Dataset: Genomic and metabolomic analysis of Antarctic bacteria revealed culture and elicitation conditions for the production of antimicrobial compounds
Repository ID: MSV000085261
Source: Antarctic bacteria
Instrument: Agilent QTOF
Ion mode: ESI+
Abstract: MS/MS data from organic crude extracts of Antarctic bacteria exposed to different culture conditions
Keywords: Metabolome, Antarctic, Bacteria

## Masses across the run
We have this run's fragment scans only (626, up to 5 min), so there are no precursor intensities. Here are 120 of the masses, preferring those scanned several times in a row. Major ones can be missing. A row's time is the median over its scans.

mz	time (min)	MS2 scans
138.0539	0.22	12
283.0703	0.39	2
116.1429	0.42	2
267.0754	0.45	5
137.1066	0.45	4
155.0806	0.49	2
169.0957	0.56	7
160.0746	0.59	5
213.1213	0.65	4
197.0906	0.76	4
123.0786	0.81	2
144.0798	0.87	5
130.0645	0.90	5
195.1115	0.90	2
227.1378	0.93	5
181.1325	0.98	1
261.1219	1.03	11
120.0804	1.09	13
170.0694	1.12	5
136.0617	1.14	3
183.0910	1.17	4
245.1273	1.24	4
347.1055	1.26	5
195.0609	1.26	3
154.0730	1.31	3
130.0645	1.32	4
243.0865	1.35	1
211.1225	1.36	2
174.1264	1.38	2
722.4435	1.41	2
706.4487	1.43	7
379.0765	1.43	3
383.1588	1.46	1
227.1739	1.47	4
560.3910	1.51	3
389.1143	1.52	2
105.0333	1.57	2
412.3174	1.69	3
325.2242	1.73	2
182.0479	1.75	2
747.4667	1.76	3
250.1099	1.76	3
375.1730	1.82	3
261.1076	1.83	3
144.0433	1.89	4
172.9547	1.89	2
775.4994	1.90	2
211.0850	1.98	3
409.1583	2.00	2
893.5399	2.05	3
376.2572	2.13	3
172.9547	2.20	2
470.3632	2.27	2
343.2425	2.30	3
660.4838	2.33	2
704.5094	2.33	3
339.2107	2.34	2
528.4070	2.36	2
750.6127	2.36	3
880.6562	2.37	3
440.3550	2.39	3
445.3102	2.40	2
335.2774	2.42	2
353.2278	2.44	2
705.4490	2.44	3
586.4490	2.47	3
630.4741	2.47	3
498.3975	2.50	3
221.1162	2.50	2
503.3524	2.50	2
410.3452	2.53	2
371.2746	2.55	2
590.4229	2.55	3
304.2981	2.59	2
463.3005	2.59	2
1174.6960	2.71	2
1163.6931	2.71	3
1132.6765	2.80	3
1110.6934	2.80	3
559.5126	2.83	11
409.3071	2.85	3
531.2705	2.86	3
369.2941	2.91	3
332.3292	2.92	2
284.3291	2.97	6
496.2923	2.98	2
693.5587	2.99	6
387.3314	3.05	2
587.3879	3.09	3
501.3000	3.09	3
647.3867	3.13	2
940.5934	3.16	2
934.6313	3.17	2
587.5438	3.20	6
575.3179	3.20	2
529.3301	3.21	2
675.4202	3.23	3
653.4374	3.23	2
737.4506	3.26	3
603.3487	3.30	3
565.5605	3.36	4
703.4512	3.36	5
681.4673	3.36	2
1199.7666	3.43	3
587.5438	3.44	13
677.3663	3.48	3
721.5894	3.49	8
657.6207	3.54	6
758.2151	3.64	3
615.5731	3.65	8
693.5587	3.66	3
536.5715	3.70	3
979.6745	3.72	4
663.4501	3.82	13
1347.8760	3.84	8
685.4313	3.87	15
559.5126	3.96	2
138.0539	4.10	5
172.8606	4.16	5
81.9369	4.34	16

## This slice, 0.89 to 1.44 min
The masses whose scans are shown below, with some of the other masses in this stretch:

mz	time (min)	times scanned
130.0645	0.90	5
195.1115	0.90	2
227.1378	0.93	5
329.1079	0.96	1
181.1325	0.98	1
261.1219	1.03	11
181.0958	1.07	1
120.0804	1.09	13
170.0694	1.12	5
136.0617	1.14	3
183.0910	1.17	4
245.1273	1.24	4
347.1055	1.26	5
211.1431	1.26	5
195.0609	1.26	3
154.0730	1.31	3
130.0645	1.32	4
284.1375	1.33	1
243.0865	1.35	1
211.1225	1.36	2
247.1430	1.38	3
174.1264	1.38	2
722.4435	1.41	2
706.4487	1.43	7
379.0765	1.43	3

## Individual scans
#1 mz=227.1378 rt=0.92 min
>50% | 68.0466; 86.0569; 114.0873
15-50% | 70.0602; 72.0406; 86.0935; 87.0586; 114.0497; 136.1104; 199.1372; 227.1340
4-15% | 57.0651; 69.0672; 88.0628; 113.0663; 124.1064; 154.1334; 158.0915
The ion is C11H19N2O3+. Much of the strong signal is not assigned to this ion.

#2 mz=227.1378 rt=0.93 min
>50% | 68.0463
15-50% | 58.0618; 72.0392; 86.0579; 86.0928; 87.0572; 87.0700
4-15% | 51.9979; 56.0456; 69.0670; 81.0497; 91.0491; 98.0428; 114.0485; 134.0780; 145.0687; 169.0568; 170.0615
Tentative composition C11H19N2O3+. Much of the strong signal is not assigned to this ion.

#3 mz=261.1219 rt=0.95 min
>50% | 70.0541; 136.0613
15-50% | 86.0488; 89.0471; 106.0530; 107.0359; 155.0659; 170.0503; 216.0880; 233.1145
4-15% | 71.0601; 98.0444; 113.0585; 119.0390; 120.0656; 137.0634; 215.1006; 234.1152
The ion is C14H17N2O3+. This scan alone may not settle the call.

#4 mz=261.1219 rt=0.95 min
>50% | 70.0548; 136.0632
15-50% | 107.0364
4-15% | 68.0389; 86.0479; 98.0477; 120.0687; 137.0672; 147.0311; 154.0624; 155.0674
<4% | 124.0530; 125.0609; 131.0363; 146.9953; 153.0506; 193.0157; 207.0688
The ion is C14H17N2O3+. This scan alone may not settle the call. (p = 0.96)

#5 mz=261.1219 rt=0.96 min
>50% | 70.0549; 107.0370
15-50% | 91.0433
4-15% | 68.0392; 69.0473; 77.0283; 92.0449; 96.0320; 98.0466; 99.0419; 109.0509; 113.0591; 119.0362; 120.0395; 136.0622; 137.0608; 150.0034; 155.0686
The ion is C14H17N2O3+. This scan alone may not settle the call. Much of the strong signal is not assigned to this ion.

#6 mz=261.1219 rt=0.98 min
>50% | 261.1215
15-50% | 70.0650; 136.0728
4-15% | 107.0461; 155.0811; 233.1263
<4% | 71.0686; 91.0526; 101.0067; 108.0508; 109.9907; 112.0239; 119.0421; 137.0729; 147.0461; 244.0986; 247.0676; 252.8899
[M+H]+ of C14H16N2O3; probably cyclo(tyrosyl-prolyl), O=C1NC(Cc2ccc(O)cc2)C(=O)N2CCCC12 or a near isomer. This scan alone may not settle the call. (p = 0.79).
Peak assignments:
m/z 70.0650 C4H8N+
m/z 91.0526 C7H7+
m/z 107.0461 C2H7N2O3+
m/z 155.0811 C7H11N2O2+
m/z 233.1263 C13H17N2O2+
m/z 261.1215 C14H17N2O3+ precursor

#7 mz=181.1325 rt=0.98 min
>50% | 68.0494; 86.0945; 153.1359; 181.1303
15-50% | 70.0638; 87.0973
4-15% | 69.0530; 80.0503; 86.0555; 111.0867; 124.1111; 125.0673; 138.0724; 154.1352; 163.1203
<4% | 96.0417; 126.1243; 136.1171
By mass alone: 86.0945 C5H12N+, 70.0638 C4H8N+, 68.0494 C4H6N+. Commonly read as 86.0945 (leucine or isoleucine immonium), 70.0638 (proline immonium), though other structures fit.

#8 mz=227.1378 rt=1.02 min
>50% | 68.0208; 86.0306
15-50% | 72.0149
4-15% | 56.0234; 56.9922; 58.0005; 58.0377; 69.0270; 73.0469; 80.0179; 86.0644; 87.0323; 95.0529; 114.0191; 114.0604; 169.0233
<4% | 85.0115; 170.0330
Tentative composition C11H19N2O3+. This scan alone may not settle the call. Much of the strong signal is not assigned to this ion.

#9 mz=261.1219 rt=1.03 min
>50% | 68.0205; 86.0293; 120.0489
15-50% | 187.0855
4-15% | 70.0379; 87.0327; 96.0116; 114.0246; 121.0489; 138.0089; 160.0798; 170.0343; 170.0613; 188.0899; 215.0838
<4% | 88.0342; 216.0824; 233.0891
The ion is C14H17N2O3+. This scan alone may not settle the call. Much of the strong signal is not assigned to this ion.

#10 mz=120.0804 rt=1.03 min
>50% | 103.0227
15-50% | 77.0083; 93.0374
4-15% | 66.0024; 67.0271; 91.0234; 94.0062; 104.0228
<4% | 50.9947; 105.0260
Tentative composition C8H10N+.

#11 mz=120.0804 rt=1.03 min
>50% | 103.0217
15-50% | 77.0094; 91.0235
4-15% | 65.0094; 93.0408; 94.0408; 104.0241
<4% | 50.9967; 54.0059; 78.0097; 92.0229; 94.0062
Tentative composition C8H10N+. Much of the strong signal is not assigned to this ion.

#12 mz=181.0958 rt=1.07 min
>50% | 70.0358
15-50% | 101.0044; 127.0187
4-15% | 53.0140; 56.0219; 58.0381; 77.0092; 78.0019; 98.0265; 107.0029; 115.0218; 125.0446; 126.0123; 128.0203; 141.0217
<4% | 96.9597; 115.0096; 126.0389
The ion is C9H13N2O2+. This scan alone may not settle the call. Much of the strong signal is not assigned to this ion.

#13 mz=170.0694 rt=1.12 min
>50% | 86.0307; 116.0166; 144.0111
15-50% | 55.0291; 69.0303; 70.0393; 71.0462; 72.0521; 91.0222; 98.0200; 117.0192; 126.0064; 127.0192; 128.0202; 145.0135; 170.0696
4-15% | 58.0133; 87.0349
By mass alone: 55.0291 C2H3N2+.

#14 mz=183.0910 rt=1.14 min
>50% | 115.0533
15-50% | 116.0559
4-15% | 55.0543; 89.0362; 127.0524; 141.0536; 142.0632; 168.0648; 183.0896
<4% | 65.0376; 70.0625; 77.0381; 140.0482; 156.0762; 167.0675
Ion C12H11N2+, likely [M+H]+ of C12H10N2; structure open. This scan alone may not settle the call. (p = 0.90).
Peak assignments:
m/z 55.0543 C4H7+
m/z 115.0533 C9H7+
m/z 127.0524 C10H7+
m/z 142.0632 C10H8N+
Structure candidates for C12H10N2 [M+H]+, most likely first:
Harman, Cc1nccc2c1[nH]c1ccccc12: 0.15
none of these: 0.85

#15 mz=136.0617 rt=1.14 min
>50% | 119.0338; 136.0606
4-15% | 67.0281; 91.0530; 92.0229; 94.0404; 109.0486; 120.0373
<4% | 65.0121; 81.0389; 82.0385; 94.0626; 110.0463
Level 2: Adenine | C5H5N5 | [M+H]+ | Nc1ncnc2[nH]cnc12.
Peak assignments:
m/z 65.0121 C3HN2+
m/z 67.0281 C3H3N2+
m/z 82.0385 C3H4N3+
m/z 92.0229 C4H2N3+
m/z 94.0404 C4H4N3+
m/z 119.0338 C5H3N4+
m/z 136.0606 C5H6N5+ precursor

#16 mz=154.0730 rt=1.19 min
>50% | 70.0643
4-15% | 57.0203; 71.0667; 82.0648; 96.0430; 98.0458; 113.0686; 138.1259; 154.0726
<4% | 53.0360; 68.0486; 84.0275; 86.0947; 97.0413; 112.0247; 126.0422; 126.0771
Not annotated.

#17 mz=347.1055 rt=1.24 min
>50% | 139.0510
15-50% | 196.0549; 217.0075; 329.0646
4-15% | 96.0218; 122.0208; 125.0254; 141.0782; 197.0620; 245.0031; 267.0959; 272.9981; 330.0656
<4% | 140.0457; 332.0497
Tentative composition C20H16ClN4+. This scan alone may not settle the call.

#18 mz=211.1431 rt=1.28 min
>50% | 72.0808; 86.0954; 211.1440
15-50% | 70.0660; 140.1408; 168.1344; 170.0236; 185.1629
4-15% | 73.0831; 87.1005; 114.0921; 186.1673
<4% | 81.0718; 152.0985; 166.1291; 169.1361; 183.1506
The ion is C11H19N2O2+. This scan alone may not settle the call. (p = 0.92).
Peak assignments:
m/z 70.0660 C4H8N+
m/z 72.0808 C4H10N+
m/z 86.0954 C5H12N+
m/z 114.0921 C6H12NO+
m/z 211.1440 C11H19N2O2+ precursor
Structure candidates for C11H18N2O2 [M+H]+, most likely first:
Cyclo(proline-leucine), CC(C)CC1NC(=O)C2CCCN2C1=O: 0.15
none of these: 0.85

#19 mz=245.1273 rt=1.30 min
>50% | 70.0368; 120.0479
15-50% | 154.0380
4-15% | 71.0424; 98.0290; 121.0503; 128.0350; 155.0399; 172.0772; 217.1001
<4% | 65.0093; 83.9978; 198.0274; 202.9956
Tentative composition C14H17N2O2+. This scan alone may not settle the call. Much of the strong signal is not assigned to this ion.

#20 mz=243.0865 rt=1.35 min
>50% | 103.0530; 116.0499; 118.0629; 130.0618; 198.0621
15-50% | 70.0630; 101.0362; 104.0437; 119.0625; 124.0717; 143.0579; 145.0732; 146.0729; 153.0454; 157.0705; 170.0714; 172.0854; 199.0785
The ion is C12H11N4O2+.

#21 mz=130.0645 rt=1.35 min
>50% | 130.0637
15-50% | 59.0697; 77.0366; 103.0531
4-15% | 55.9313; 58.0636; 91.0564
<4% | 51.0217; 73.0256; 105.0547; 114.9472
The ion is C9H8N+. This scan alone may not settle the call.

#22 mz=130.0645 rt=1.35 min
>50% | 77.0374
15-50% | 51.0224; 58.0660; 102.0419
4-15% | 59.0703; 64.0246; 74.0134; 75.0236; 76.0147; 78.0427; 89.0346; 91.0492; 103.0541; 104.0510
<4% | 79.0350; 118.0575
The ion is C9H8N+. This scan alone may not settle the call. (p = 0.98).
Peak assignments:
m/z 51.0224 C4H3+
m/z 77.0374 C6H5+
m/z 103.0541 C8H7+

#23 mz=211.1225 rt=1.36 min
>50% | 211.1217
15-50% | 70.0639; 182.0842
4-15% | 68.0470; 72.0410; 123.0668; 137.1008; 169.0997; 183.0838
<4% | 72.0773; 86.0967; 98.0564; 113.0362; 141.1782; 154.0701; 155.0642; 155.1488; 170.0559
Ion C14H15N2+, likely [M+H]+ of C14H14N2; structure open. (p = 0.86).
Peak assignments:
m/z 70.0639 C4H8N+
m/z 169.0997 C13H13+
m/z 211.1217 C14H15N2+ precursor

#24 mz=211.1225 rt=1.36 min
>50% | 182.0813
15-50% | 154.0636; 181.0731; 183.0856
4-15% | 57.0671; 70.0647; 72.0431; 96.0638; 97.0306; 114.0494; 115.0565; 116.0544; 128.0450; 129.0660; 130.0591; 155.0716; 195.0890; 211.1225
Ion C14H15N2+, likely [M+H]+ of C14H14N2; structure open. Much of the strong signal is not assigned to this ion.

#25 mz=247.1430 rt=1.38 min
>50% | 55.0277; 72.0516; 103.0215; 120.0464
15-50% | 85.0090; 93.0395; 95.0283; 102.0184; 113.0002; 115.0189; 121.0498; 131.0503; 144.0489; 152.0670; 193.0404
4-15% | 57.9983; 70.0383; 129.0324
Tentative composition C14H19N2O2+. This scan alone may not settle the call. Much of the strong signal is not assigned to this ion.

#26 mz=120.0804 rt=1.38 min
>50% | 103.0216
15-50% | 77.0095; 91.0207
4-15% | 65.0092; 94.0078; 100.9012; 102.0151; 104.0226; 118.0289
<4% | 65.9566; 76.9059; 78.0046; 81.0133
Tentative composition C8H10N+. Much of the strong signal is not assigned to this ion.

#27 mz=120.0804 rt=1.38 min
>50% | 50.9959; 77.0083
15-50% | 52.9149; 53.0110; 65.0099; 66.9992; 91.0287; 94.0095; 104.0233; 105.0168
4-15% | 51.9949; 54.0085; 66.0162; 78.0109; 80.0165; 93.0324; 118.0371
Tentative composition C8H10N+. This scan alone may not settle the call. Much of the strong signal is not assigned to this ion.

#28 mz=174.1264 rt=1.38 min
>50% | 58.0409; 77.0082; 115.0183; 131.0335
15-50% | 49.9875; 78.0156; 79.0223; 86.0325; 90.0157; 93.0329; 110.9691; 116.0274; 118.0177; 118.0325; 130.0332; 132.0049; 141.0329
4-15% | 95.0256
Tentative composition C12H16N+. This scan alone may not settle the call. Much of the strong signal is not assigned to this ion.

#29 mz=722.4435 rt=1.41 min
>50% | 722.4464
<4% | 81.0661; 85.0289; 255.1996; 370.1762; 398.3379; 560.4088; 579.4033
Ion C39H64NO11+, likely [M+H]+ of C39H63NO11; structure open. This scan alone may not settle the call. (p = 0.74).
Peak assignments:
m/z 85.0289 C4H5O2+
m/z 722.4464 C39H64NO11+ precursor
Structure candidates for C39H63NO11 [M+H]+, most likely first:
beta2-Solanine, CC1CCC2C(C)C3C(CC4C5CC=C6CC(OC7OC(CO)C(O)C(OC8OC(CO)C(O)C(O)C8O)C7O)CCC6(C)C5CCC43C)N2C1: 0.34
CC1CCC2C(C)C3C(CC4C5CC=C6CC(OC7OC(COC8OC(CO)C(O)C(O)C8O)C(O)C(O)C7O)CCC6(C)C5CCC43C)N2C1: 0.05
none of these: 0.61

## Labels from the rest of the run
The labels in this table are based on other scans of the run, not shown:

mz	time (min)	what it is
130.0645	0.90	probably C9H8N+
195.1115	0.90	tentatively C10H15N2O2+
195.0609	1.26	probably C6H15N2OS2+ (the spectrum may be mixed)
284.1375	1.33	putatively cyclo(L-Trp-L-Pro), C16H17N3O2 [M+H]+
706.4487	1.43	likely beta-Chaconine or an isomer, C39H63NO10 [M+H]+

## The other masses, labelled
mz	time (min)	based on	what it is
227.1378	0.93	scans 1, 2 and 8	probably C11H19N2O3+ (the spectrum may be mixed)
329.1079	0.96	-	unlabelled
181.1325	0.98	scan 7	unlabelled
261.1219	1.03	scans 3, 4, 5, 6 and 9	likely cyclo(tyrosyl-prolyl) or an isomer, C14H16N2O3 [M+H]+
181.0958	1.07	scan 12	probably C9H13N2O2+ (the spectrum may be mixed)
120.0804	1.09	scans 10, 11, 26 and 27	tentatively C8H10N+
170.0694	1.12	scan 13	unlabelled
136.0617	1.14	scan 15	putatively Adenine, C5H5N5 [M+H]+
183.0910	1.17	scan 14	probably C12H10N2 [M+H]+
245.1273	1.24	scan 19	tentatively C14H17N2O2+ (the spectrum may be mixed)
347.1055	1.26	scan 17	tentatively C20H16ClN4+
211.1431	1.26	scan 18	probably C11H19N2O2+
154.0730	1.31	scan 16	unlabelled
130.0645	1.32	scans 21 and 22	probably C9H8N+
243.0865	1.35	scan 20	probably C12H11N4O2+
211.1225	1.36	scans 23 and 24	probably C14H14N2 [M+H]+
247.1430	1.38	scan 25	tentatively C14H19N2O2+ (the spectrum may be mixed)
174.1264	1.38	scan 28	tentatively C12H16N+ (the spectrum may be mixed)
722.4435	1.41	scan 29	probably C39H63NO11 [M+H]+
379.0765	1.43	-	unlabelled